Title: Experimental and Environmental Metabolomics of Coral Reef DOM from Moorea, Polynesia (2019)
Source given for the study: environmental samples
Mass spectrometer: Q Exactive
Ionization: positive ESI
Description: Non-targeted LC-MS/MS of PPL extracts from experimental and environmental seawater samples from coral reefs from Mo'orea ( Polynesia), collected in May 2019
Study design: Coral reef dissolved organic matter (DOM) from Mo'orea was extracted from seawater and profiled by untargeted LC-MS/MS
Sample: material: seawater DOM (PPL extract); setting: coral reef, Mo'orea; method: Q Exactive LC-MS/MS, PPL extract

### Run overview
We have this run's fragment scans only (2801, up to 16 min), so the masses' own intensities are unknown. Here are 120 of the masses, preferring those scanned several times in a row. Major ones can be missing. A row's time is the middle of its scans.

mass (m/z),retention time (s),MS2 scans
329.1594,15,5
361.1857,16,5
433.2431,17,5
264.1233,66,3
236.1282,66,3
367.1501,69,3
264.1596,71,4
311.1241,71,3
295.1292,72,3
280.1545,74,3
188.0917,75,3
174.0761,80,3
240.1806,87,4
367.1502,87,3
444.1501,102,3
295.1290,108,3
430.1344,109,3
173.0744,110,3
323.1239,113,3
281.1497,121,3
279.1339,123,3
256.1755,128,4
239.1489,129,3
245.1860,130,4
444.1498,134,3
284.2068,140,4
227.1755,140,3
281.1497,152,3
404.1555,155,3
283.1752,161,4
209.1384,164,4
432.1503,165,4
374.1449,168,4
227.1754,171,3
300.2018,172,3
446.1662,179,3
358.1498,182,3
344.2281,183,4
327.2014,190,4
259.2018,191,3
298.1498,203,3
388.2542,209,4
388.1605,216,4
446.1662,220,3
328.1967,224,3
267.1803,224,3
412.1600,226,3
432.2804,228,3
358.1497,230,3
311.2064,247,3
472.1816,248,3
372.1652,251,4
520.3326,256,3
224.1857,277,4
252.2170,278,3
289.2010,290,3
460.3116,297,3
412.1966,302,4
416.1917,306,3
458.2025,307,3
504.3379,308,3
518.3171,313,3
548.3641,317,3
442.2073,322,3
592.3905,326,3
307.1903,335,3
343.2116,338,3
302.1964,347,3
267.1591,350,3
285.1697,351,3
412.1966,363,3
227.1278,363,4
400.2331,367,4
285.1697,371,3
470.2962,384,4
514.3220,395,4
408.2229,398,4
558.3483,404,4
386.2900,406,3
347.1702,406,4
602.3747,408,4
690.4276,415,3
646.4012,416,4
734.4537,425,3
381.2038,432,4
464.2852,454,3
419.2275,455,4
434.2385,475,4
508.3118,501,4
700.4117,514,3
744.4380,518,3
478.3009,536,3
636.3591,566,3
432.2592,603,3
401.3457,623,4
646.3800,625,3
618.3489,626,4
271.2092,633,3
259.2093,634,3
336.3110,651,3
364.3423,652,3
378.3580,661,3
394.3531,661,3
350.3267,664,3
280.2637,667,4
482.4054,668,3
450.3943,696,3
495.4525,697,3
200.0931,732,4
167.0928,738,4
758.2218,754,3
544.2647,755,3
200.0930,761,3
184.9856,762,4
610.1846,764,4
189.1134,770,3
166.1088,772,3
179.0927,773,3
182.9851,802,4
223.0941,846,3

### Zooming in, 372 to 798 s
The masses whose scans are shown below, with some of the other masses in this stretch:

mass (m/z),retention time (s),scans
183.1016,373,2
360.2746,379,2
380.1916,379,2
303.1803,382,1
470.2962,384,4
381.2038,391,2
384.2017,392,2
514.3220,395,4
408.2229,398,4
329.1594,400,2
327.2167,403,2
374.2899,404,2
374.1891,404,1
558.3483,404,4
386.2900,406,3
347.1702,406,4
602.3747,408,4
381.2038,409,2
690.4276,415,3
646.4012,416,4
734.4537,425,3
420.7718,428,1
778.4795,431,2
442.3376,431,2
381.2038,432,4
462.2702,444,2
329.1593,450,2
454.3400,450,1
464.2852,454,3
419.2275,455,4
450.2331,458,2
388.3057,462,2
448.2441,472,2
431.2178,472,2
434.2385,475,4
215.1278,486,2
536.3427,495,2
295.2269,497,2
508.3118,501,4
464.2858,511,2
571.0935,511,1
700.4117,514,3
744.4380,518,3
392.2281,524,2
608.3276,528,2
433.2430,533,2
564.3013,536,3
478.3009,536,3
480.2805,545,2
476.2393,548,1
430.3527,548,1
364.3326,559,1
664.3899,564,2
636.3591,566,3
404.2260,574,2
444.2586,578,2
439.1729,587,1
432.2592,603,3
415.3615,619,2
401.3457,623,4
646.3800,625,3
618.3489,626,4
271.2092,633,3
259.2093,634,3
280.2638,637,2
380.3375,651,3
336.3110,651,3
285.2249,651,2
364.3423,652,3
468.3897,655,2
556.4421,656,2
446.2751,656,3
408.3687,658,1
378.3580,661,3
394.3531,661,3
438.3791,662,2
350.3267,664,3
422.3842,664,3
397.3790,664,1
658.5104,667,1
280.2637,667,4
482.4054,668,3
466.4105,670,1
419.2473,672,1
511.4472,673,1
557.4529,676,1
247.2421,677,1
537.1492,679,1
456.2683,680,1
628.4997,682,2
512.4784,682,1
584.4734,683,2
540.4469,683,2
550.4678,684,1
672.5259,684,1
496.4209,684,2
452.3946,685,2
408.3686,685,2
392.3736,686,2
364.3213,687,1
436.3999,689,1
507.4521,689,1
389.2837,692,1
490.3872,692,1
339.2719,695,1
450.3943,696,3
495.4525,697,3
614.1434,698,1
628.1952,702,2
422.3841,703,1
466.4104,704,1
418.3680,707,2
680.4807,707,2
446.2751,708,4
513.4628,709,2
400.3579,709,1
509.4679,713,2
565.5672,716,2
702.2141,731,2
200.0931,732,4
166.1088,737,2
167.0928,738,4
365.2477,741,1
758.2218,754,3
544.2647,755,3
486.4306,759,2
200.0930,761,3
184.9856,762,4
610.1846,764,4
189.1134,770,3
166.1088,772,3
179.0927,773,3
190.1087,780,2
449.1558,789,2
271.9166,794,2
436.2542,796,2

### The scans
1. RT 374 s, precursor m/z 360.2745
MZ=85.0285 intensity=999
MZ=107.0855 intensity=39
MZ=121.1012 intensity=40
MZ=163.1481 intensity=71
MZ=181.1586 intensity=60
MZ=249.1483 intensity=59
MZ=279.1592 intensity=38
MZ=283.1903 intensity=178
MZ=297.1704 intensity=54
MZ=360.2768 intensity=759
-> Level 3: CAR 12:0;O | C19H37NO5 | [M+H]+.

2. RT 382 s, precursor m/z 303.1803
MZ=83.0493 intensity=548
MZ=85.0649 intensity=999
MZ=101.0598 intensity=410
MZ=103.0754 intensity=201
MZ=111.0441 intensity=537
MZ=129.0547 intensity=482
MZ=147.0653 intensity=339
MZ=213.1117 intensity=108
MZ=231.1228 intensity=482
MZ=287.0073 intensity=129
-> C15H27O6+; most likely C15H26O6 as [M+H]+. No structure assigned. Estimated probability 0.89.

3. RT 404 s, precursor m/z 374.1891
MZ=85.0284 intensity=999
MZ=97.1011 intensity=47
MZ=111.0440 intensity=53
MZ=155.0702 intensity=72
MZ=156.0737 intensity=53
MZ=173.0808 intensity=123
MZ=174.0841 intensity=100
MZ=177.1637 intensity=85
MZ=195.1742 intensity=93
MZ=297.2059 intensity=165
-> C18H29O8+; most likely C18H28O8 as [M+H]+. No structure assigned. The selected precursor is its M+1 isotope peak. Estimated probability 0.81.

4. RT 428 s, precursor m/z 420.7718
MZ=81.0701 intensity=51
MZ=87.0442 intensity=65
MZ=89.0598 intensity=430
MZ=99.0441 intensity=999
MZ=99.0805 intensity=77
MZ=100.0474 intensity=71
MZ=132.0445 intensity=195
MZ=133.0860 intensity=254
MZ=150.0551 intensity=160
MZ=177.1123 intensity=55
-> Fragments with one fitting formula: 133.0860 C6H13O3+, 99.0805 C6H11O+, 99.0441 C5H7O2+, 89.0598 C4H9O2+, 87.0442 C4H7O2+. Possible markers: 133.0860 (polyethylene glycol unit), 89.0598 (polyethylene glycol unit). Formula: undetermined. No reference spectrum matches.

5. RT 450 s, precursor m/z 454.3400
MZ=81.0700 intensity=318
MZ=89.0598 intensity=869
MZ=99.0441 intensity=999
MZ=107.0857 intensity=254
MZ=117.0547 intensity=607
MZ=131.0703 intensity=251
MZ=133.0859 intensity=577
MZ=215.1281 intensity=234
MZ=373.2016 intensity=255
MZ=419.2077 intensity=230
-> Fragments with one fitting formula: 133.0859 C6H13O3+, 117.0547 C5H9O3+, 99.0441 C5H7O2+, 89.0598 C4H9O2+, 81.0700 C6H9+. Possible markers: 133.0859 (polyethylene glycol unit), 89.0598 (polyethylene glycol unit). Formula: undetermined. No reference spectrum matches.

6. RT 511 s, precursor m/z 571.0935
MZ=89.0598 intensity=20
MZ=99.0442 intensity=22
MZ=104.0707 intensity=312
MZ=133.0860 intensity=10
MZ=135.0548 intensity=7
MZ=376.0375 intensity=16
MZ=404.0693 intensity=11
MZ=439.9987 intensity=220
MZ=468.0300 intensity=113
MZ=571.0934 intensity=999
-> Fragments with one fitting formula: 104.0707 C4H10NO2+, 99.0442 C5H7O2+, 89.0598 C4H9O2+. Formula: undetermined. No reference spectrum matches.

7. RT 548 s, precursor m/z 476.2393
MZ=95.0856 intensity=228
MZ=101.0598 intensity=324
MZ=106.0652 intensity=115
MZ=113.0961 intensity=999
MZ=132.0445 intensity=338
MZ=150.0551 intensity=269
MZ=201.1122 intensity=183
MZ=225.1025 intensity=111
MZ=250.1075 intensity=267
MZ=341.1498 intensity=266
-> Fragments with one fitting formula: 113.0961 C7H13O+, 106.0652 C7H8N+, 101.0598 C5H9O2+, 95.0856 C7H11+. Formula candidates: C24H34N3O7+ 0.46. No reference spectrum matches.

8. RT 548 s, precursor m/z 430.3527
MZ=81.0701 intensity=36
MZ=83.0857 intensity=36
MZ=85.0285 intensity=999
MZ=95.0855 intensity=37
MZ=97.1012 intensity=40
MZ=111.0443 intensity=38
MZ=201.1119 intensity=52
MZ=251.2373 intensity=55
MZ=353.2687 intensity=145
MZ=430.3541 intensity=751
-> acylcarnitine; CAR 17:0;O; C24H47NO5; [M+H]+.

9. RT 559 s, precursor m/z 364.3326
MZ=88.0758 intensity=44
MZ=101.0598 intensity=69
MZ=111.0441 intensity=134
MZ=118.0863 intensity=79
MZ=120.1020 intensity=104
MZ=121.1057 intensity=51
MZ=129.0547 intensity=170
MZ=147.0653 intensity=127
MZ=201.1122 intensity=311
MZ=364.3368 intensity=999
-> Fragments with one fitting formula: 147.0653 C6H11O4+, 129.0547 C6H9O3+, 120.1020 C5H14NO2+, 118.0863 C5H12NO2+, 111.0441 C6H7O2+. Formula: undetermined. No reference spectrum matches.

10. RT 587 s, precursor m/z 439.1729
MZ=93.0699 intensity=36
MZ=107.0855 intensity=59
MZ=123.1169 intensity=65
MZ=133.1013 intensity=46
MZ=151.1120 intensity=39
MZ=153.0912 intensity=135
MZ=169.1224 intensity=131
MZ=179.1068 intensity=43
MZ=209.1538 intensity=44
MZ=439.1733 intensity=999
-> C20H32KO8+; most likely C20H32O8 as [M+K]+. No structure assigned. Another ion of the same compound would help confirm this. Estimated probability 0.81.

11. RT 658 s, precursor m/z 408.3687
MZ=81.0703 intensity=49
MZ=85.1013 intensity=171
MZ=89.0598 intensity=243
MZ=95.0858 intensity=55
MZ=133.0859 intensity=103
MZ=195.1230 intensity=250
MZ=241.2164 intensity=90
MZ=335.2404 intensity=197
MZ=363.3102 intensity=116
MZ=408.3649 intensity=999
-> Neutral losses: C2H7N to 363.3102. Fragments with one fitting formula: 133.0859 C6H13O3+, 95.0858 C7H11+, 89.0598 C4H9O2+, 85.1013 C6H13+, 81.0703 C6H9+. Possible markers: 133.0859 (polyethylene glycol unit), 89.0598 (polyethylene glycol unit). Formula: undetermined. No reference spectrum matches.

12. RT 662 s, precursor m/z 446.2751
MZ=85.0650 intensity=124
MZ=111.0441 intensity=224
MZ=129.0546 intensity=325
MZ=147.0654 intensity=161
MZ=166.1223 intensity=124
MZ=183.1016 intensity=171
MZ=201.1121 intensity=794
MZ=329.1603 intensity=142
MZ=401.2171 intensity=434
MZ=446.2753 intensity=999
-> Neutral losses: C2H7N to 401.2171. Ion formula probably C22H40NO8+. Estimated probability 0.72.

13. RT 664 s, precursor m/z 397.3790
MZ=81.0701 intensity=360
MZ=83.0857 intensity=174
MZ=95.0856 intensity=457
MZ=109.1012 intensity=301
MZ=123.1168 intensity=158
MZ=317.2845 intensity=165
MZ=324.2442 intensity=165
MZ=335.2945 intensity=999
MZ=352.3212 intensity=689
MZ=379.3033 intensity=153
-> Neutral losses: C2H7N to 352.3212. Ion formula probably C24H49N2O2+. Another ion of the same compound would help confirm this. Estimated probability 0.77.

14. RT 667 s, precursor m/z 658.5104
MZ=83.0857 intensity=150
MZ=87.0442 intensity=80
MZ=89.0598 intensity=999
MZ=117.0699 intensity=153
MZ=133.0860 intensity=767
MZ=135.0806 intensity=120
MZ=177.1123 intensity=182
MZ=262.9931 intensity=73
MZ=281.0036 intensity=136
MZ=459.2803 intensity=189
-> C33H72NO11+; most likely C33H68O11 as [M+NH4]+. No structure assigned. Estimated probability 0.74. Class: Organooxygen compounds.
Structure candidates for C33H68O11 [M+NH4]+, most likely first: C13-Alcohol-10-ethoxylate, CCCCCCCCCCCCCOCCOCCOCCOCCOCCOCCOCCOCCOCCOCCO, p=0.22 | CCCCCCCCCCCC(C)OCCOCCOCCOCCOCCOCCOCCOCCOCCOCCO, p=0.20 | CC(C)CCCCCCCCCCOCCOCCOCCOCCOCCOCCOCCOCCOCCOCCO, p=0.05 | other, p=0.53

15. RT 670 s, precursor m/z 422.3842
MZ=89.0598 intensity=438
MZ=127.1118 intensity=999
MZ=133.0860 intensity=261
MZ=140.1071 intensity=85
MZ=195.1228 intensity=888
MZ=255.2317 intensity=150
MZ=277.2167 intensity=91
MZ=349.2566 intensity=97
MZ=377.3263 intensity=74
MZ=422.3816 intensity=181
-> [M+NH4]+ of C23H48O5; a weak lead is 2-[2-[2-(2-pentadecoxyethoxy)ethoxy]ethoxy]ethanol, CCCCCCCCCCCCCCCOCCOCCOCCOCCO or something close to it. Estimated probability 0.51.

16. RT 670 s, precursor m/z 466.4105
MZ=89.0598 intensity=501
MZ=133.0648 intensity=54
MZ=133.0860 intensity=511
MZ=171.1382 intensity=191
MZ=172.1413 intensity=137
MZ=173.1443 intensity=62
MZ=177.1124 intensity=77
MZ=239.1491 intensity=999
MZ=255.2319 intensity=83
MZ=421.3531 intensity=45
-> C25H56NO6+; most likely C25H52O6 as [M+NH4]+. No structure assigned. Estimated probability 0.88.
Structure candidates for C25H52O6 [M+NH4]+, most likely first: CCCCCCCCCCCCCCCOCCOCCOCCOCCOCCO, p=0.22 | CCCCCCCCCCCCCC(C)OCCOCCOCCOCCOCCO (in silico), p=0.04 | other, p=0.74

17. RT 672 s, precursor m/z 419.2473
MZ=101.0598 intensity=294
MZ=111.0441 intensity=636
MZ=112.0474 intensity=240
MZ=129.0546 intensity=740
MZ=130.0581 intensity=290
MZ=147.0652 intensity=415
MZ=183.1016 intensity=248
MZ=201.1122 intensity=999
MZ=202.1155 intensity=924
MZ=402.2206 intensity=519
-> Likely magnesium adduct ion: MgC17H37N3O7+. Estimated probability 0.51.

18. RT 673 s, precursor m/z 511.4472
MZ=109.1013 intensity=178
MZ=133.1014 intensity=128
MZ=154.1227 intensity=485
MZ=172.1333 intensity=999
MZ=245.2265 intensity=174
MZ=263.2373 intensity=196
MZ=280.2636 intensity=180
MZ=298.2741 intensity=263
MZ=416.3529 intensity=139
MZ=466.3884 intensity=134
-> Neutral losses: C2H7N to 466.3884. Ion formula probably C30H59N2O4+. Estimated probability 0.82.

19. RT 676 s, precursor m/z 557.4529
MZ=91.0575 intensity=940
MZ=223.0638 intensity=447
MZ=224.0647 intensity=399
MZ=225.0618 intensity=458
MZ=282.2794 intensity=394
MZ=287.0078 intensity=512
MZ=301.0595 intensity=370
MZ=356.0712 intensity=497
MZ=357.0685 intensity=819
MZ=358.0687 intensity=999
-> Ion formula probably C31H61N2O6+. Another ion of the same compound would help confirm this. Much of the strong signal is not assigned to this ion.

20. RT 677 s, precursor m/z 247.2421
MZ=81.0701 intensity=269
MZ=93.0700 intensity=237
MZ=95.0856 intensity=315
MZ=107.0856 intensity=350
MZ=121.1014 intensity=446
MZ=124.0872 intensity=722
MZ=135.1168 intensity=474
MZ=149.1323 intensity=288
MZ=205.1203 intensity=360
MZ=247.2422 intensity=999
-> Composition C18H31+; not identified further. May be an in-source fragment. Estimated probability 1.00.

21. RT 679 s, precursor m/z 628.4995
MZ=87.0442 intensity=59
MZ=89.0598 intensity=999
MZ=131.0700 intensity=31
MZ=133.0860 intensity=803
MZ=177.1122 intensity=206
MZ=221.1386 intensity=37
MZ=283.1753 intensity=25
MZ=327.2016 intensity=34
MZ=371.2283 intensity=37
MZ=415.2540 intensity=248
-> [M+NH4]+ of C32H66O10; a weak lead is CCCCCCCCCCCCCCOCCOCCOCCOCCOCCOCCOCCOCCOCCO or something close to it. Estimated probability 0.66. Class: Organooxygen compounds.

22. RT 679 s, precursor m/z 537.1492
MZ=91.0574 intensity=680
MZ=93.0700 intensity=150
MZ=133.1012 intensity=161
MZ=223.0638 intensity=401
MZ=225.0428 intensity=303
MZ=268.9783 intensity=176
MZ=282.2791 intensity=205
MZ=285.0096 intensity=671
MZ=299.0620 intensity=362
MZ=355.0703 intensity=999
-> Likely siloxane background ion. Estimated probability 0.95.

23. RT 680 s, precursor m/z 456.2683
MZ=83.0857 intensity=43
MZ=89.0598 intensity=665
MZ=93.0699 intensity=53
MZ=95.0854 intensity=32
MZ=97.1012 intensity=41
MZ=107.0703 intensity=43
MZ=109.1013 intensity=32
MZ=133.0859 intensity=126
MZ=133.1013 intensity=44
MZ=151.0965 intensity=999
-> Fragments with one fitting formula: 151.0965 C6H15O4+, 133.0859 C6H13O3+, 93.0699 C7H9+, 89.0598 C4H9O2+. Possible markers: 89.0598 (polyethylene glycol unit). Formula: undetermined. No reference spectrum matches.

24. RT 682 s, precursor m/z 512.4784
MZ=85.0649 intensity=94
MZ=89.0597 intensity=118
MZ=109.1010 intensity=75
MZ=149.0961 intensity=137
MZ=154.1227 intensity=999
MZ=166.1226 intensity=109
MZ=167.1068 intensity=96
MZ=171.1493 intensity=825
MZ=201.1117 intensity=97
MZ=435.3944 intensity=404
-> Fragments with one fitting formula: 171.1493 C9H19N2O+, 166.1226 C10H16NO+, 154.1227 C9H16NO+, 149.0961 C10H13O+, 89.0597 C4H9O2+. Formula candidates: C30H62N3O3+ 0.46. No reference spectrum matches.

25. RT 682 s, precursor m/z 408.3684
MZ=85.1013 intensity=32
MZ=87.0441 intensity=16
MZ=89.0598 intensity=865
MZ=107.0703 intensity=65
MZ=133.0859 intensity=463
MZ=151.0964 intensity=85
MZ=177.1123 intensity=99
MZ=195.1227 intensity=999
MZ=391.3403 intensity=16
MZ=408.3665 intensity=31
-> [M+NH4]+ of C22H46O5; a weak lead is 2-[2-[2-(2-tetradecoxyethoxy)ethoxy]ethoxy]ethanol, CCCCCCCCCCCCCCOCCOCCOCCOCCO or something close to it. Estimated probability 0.64.

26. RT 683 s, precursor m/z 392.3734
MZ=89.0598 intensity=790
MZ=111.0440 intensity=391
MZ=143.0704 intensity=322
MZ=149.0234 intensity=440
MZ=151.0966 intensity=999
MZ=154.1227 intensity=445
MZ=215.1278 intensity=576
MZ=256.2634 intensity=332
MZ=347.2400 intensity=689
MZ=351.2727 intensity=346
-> Ion formula probably C22H50NO4+.

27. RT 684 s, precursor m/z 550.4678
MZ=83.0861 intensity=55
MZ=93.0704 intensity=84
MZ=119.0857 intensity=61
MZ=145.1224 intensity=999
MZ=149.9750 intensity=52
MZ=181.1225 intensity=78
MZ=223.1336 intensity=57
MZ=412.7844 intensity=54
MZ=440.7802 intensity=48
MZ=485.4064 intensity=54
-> Ion formula probably C30H64NO7+. Another ion of the same compound would help confirm this. Estimated probability 0.56.

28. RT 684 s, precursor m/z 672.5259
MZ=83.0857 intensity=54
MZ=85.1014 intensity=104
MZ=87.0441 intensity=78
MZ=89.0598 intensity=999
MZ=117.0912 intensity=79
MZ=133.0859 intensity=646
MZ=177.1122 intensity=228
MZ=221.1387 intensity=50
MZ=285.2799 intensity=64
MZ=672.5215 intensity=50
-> C34H74NO11+; most likely C34H70O11 as [M+NH4]+. No structure assigned. Estimated probability 0.90. Class: Organooxygen compounds.
Structure candidates for C34H70O11 [M+NH4]+, most likely first: CCCCCCCCCCCCCCOCCOCCOCCOCCOCCOCCOCCOCCOCCOCCO, p=0.28 | CCCCCCCCCCCCC(C)OCCOCCOCCOCCOCCOCCOCCOCCOCCOCCO (in silico), p=0.05 | other, p=0.67

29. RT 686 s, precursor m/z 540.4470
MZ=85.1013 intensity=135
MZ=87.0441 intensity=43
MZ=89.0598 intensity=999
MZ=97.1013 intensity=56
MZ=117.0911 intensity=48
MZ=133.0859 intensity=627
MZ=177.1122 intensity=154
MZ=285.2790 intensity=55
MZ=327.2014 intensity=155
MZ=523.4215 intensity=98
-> [M+NH4]+ of C28H58O8; a weak lead is CCCCCCCCCCCCCCOCCOCCOCCOCCOCCOCCOCCO or something close to it. Estimated probability 0.59. Class: Organooxygen compounds.

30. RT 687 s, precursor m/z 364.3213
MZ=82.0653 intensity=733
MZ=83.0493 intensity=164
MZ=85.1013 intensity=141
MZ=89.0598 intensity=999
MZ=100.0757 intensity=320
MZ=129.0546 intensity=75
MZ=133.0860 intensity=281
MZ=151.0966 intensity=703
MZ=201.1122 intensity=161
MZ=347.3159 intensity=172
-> Composition C23H42NO2+; not identified further. This scan alone may not settle the call. Estimated probability 0.97.

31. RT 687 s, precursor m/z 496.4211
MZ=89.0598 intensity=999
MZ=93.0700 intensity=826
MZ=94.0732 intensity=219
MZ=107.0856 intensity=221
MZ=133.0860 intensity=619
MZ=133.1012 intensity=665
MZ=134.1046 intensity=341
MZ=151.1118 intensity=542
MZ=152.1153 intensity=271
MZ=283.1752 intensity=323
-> C26H58NO7+; most likely C26H54O7 as [M+NH4]+. No structure assigned. Estimated probability 0.71.
Structure candidates for C26H54O7 [M+NH4]+, most likely first: 3,6,9,12,15,18-Hexaoxadotriacontan-1-ol, CCCCCCCCCCCCCCOCCOCCOCCOCCOCCOCCO, p=0.34 | other, p=0.66

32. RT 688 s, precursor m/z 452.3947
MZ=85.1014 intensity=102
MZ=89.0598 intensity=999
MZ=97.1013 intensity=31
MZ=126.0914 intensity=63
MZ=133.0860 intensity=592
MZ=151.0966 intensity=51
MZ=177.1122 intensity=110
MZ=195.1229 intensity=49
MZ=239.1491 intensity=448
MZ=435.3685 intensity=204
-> Neutral losses: NH3 to 435.3685. [M+NH4]+ of C24H50O6; probably CCCCCCCCCCCCCCOCCOCCOCCOCCOCCO or a near isomer. Estimated probability 0.73. Class: Organooxygen compounds.

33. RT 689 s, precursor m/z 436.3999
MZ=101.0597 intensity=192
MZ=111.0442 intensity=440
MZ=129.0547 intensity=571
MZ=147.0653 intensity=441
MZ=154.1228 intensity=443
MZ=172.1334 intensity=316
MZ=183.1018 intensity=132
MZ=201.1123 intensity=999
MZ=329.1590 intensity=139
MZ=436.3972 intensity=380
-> Ion formula probably C24H54NO5+. Estimated probability 0.89.

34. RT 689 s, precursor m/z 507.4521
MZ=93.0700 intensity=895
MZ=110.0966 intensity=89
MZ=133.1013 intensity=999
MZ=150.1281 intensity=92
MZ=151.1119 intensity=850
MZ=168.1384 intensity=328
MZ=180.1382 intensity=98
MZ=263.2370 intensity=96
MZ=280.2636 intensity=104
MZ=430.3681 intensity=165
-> Ion formula probably C31H59N2O3+. Another ion of the same compound would help confirm this. Estimated probability 0.88.

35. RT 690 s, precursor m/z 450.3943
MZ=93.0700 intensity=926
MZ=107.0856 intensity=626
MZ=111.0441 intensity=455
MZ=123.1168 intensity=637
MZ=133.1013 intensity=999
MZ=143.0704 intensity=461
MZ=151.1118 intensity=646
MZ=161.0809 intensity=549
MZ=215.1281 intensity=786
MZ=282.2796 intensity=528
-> Composition C28H52NO3+; not identified further. This scan alone may not settle the call. Estimated probability 0.97.

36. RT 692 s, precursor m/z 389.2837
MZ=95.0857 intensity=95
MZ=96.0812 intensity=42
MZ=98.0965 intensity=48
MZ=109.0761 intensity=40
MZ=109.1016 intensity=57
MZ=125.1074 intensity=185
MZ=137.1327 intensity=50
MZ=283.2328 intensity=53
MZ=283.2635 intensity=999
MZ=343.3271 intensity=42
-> Fragments with one fitting formula: 125.1074 C7H13N2+, 109.1016 C8H13+, 95.0857 C7H11+. Formula candidates: C20H41N2O3S+ 0.18. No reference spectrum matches.

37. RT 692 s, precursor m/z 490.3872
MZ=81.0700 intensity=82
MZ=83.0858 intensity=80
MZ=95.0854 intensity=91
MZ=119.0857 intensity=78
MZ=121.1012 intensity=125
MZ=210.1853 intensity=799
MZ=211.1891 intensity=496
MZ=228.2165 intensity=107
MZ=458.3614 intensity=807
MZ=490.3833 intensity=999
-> Neutral losses: CH4O to 458.3614. Fragments with one fitting formula: 121.1012 C9H13+, 119.0857 C9H11+, 95.0854 C7H11+, 83.0858 C6H11+, 81.0700 C6H9+. Formula: undetermined. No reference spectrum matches.

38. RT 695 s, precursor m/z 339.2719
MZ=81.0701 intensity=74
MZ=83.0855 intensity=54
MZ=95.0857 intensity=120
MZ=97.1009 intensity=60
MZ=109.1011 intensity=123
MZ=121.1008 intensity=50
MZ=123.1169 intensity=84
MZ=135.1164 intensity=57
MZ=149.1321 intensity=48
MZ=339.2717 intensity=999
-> Fragments with one fitting formula: 123.1169 C9H15+, 109.1011 C8H13+, 97.1009 C7H13+, 95.0857 C7H11+, 81.0701 C6H9+. Formula: undetermined. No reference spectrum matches.

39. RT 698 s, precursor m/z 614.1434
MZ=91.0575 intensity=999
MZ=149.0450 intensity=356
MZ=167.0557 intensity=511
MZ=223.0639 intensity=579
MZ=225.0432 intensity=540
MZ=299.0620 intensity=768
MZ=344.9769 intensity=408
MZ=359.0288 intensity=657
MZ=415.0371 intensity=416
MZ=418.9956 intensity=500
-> Fragments with one fitting formula: 149.0450 C5H9O5+. Formula: undetermined. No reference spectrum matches.

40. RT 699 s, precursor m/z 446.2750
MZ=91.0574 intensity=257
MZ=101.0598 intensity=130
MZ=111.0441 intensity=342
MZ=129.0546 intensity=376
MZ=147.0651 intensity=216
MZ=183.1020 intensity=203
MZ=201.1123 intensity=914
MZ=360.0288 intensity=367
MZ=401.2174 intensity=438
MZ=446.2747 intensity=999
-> Neutral losses: C2H7N to 401.2174. Ion formula probably C22H40NO8+. Estimated probability 0.77.

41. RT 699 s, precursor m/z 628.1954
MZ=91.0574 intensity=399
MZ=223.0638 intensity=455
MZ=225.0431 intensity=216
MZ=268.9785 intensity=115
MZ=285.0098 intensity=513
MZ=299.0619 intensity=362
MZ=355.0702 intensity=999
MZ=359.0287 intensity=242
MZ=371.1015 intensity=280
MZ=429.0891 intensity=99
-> Likely siloxane background ion. Estimated probability 0.95.

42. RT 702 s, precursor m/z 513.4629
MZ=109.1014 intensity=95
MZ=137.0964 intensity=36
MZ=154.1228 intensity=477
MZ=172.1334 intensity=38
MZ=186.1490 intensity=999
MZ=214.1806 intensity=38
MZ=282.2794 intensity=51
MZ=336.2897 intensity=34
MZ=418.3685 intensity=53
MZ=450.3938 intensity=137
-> Ion formula probably C30H61N2O4+. Estimated probability 0.85.

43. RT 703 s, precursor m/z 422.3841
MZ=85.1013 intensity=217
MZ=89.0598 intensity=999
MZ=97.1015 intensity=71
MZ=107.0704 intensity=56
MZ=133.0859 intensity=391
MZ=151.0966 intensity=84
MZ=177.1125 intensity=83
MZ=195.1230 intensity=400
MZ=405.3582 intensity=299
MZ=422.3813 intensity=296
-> Neutral losses: NH3 to 405.3582. [M+NH4]+ of C23H48O5; a weak lead is 2-[2-[2-(2-pentadecoxyethoxy)ethoxy]ethoxy]ethanol, CCCCCCCCCCCCCCCOCCOCCOCCOCCO or something close to it. Estimated probability 0.55. Class: Organooxygen compounds.

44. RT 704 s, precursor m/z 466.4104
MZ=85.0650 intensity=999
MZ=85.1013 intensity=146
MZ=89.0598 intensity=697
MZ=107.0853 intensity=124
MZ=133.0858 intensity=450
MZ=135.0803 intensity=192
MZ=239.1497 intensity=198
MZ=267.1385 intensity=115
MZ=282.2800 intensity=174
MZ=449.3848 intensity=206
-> Neutral losses: NH3 to 449.3848. [M+NH4]+ of C25H52O6; a weak lead is CCCCCCCCCCCCCCCOCCOCCOCCOCCOCCO or something close to it. Estimated probability 0.51. Class: Organooxygen compounds.
Structure candidates for C25H52O6 [M+NH4]+, most likely first: CCCCCCCCCCCCCCCOCCOCCOCCOCCOCCO, p=0.27 | other, p=0.73

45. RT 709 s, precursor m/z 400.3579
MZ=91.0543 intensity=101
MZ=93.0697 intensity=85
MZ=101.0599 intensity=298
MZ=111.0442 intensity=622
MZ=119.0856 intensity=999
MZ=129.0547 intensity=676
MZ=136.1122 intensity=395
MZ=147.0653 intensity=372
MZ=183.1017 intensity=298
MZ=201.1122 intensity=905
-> C27H46NO+; most likely C27H45NO as [M+H]+. No structure assigned. Much of the strong signal is not assigned to this ion.

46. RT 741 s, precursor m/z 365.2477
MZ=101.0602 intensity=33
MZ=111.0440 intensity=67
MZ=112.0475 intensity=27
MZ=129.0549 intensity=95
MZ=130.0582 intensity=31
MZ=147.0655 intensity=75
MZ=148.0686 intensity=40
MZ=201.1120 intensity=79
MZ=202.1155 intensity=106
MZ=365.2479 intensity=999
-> Fragments with one fitting formula: 147.0655 C6H11O4+, 129.0549 C6H9O3+, 111.0440 C6H7O2+, 101.0602 C5H9O2+. Formula: undetermined. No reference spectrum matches.

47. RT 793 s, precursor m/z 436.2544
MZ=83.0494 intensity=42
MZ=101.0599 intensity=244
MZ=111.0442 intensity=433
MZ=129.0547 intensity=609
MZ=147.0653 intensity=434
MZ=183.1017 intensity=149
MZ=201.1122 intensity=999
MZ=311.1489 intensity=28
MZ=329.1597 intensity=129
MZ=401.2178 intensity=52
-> [M+NH4]+ of C20H34O9: (AA-BD)2 linear, O=C(O)CCCCC(=O)OCCCCOC(=O)CCCCC(=O)OCCCCO, or an isomer much like it. Estimated probability 0.99. Class: Hydroxy acids and derivatives.
Structure candidates for C20H34O9 [M+NH4]+, most likely first: (AA-BD)2 linear, O=C(O)CCCCC(=O)OCCCCOC(=O)CCCCC(=O)OCCCCO, p=0.41 | other, p=0.59

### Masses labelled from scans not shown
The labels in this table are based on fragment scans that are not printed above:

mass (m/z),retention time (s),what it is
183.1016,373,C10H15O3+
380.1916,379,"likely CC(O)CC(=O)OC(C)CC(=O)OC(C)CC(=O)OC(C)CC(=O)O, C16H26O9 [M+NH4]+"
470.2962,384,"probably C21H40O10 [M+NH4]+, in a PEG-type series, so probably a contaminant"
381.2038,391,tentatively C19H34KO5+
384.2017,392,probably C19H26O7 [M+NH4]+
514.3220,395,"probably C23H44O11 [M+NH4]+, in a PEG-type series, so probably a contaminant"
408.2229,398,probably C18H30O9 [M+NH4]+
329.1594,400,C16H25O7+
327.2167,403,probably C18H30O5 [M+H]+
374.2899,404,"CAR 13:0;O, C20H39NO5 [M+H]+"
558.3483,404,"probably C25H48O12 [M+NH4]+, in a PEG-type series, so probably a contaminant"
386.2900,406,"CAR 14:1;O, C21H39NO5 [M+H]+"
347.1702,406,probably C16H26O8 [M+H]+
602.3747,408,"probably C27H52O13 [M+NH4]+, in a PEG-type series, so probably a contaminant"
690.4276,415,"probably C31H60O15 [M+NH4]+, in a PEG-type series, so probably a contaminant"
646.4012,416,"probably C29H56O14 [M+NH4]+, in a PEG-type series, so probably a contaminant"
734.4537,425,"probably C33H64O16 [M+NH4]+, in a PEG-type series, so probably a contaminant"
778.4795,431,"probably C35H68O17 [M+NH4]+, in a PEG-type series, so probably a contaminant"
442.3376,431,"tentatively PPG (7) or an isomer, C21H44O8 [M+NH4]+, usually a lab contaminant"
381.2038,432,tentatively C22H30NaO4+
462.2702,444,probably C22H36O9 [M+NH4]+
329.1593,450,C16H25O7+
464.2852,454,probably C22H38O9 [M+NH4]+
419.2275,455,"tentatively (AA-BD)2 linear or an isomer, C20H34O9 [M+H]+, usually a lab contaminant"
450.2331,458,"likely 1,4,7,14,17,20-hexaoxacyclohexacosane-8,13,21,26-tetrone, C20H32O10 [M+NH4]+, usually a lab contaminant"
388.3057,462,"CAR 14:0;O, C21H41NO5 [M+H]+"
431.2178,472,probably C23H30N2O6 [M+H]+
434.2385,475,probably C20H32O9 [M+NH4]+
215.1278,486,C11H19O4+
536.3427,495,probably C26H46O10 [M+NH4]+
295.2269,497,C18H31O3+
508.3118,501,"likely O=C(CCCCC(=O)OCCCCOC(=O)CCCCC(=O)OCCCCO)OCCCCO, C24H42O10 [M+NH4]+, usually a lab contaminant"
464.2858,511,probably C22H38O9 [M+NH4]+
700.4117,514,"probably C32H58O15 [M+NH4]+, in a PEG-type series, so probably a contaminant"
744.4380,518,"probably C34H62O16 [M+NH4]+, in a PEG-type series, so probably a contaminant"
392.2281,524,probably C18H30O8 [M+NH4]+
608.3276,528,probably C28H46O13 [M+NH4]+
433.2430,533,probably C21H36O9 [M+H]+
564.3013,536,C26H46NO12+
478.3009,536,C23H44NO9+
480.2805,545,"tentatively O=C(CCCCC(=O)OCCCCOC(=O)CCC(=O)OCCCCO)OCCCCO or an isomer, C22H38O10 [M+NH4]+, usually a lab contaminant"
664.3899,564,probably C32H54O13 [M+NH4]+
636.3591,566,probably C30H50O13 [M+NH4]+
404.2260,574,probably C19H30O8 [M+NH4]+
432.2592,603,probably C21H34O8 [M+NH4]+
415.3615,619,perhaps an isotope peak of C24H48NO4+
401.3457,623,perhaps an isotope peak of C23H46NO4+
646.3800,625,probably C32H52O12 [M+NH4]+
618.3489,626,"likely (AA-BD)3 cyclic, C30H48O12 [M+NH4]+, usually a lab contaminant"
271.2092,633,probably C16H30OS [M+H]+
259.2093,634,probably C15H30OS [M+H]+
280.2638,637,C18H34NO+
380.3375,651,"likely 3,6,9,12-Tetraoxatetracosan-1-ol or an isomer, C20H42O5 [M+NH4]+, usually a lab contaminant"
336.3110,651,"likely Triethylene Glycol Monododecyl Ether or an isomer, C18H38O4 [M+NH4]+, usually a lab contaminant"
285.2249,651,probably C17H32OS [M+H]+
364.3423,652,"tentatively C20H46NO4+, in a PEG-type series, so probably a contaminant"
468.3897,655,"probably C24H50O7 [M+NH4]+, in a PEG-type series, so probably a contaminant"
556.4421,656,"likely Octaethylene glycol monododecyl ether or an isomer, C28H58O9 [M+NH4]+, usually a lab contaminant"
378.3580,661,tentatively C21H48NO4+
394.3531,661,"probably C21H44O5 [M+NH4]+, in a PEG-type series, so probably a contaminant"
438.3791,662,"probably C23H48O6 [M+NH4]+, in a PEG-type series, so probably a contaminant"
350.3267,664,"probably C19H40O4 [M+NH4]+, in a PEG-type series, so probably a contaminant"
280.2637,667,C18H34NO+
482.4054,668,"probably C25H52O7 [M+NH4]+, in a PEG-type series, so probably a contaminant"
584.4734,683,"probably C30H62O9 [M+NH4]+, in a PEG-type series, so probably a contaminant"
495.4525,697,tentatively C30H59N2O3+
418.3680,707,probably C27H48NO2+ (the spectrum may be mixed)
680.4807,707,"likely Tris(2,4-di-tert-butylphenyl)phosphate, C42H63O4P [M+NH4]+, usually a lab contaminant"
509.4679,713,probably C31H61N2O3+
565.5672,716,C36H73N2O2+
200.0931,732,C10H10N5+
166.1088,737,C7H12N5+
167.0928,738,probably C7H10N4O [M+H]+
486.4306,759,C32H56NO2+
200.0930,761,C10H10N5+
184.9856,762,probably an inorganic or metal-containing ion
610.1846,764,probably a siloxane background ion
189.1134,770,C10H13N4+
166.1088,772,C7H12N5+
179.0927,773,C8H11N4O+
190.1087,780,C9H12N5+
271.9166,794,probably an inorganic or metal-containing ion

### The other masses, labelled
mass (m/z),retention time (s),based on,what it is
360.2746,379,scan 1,"CAR 12:0;O, C19H37NO5 [M+H]+"
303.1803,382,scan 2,probably C15H26O6 [M+H]+
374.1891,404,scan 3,perhaps an isotope peak of C18H29O8+
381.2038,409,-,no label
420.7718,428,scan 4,no label
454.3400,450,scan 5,no label
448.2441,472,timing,probably [M+NH4]+ of the molecule that gives 431.2178 (C23H30N2O6)
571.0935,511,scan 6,no label
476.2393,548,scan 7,no label
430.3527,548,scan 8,"CAR 17:0;O, C24H47NO5 [M+H]+"
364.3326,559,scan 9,no label
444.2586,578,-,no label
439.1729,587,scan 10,probably C20H32O8 [M+K]+
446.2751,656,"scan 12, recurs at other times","tentatively C22H40NO8+ (perhaps background, or a peak's tail)"
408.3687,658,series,"likely an ethoxylated polymer, in a series 44.026 Da apart in neutral mass"
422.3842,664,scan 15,"tentatively 2-[2-[2-(2-pentadecoxyethoxy)ethoxy]ethoxy]ethanol or an isomer, C23H48O5 [M+NH4]+, usually a lab contaminant"
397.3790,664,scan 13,tentatively C24H49N2O2+
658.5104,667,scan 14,probably C33H68O11 [M+NH4]+
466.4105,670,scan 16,probably C25H52O6 [M+NH4]+
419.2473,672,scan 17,probably a magnesium adduct ion
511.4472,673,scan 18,tentatively C30H59N2O4+
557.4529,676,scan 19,tentatively C31H61N2O6+ (the spectrum may be mixed)
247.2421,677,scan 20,C18H31+
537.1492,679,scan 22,probably a siloxane background ion
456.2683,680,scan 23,no label
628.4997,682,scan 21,"tentatively CCCCCCCCCCCCCCOCCOCCOCCOCCOCCOCCOCCOCCOCCO or an isomer, C32H66O10 [M+NH4]+, usually a lab contaminant"
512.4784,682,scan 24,no label
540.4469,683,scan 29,"tentatively CCCCCCCCCCCCCCOCCOCCOCCOCCOCCOCCOCCO or an isomer, C28H58O8 [M+NH4]+, usually a lab contaminant"
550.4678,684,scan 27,tentatively C30H64NO7+
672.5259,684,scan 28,"probably C34H70O11 [M+NH4]+, in a PEG-type series, so probably a contaminant"
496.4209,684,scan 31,"probably C26H54O7 [M+NH4]+, in a PEG-type series, so probably a contaminant"
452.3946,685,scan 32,"likely CCCCCCCCCCCCCCOCCOCCOCCOCCOCCO or an isomer, C24H50O6 [M+NH4]+, usually a lab contaminant"
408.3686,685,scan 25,"tentatively 2-[2-[2-(2-tetradecoxyethoxy)ethoxy]ethoxy]ethanol or an isomer, C22H46O5 [M+NH4]+, usually a lab contaminant"
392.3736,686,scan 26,tentatively C22H50NO4+
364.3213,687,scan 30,probably C23H42NO2+
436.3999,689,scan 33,tentatively C24H54NO5+
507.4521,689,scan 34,tentatively C31H59N2O3+
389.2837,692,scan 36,no label
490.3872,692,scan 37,no label
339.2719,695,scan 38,no label
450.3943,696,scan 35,probably C28H52NO3+
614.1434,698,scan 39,no label
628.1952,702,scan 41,probably a siloxane background ion
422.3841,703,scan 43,"tentatively 2-[2-[2-(2-pentadecoxyethoxy)ethoxy]ethoxy]ethanol or an isomer, C23H48O5 [M+NH4]+, usually a lab contaminant"
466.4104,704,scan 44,"tentatively CCCCCCCCCCCCCCCOCCOCCOCCOCCOCCO or an isomer, C25H52O6 [M+NH4]+, usually a lab contaminant"
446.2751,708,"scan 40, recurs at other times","tentatively C22H40NO8+ (perhaps background, or a peak's tail)"
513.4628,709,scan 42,tentatively C30H61N2O4+
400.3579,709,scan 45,probably C27H45NO [M+H]+ (the spectrum may be mixed)
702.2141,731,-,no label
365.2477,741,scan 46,no label
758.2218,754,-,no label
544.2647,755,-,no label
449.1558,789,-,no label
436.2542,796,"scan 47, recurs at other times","(AA-BD)2 linear or an isomer, C20H34O9 [M+NH4]+, usually a lab contaminant (perhaps background, or a peak's tail)"

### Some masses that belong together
- At 472 s, 2 masses probably come from one molecule, C23H30N2O6: 431.2178 [M+H]+ and 448.2441 [M+NH4]+.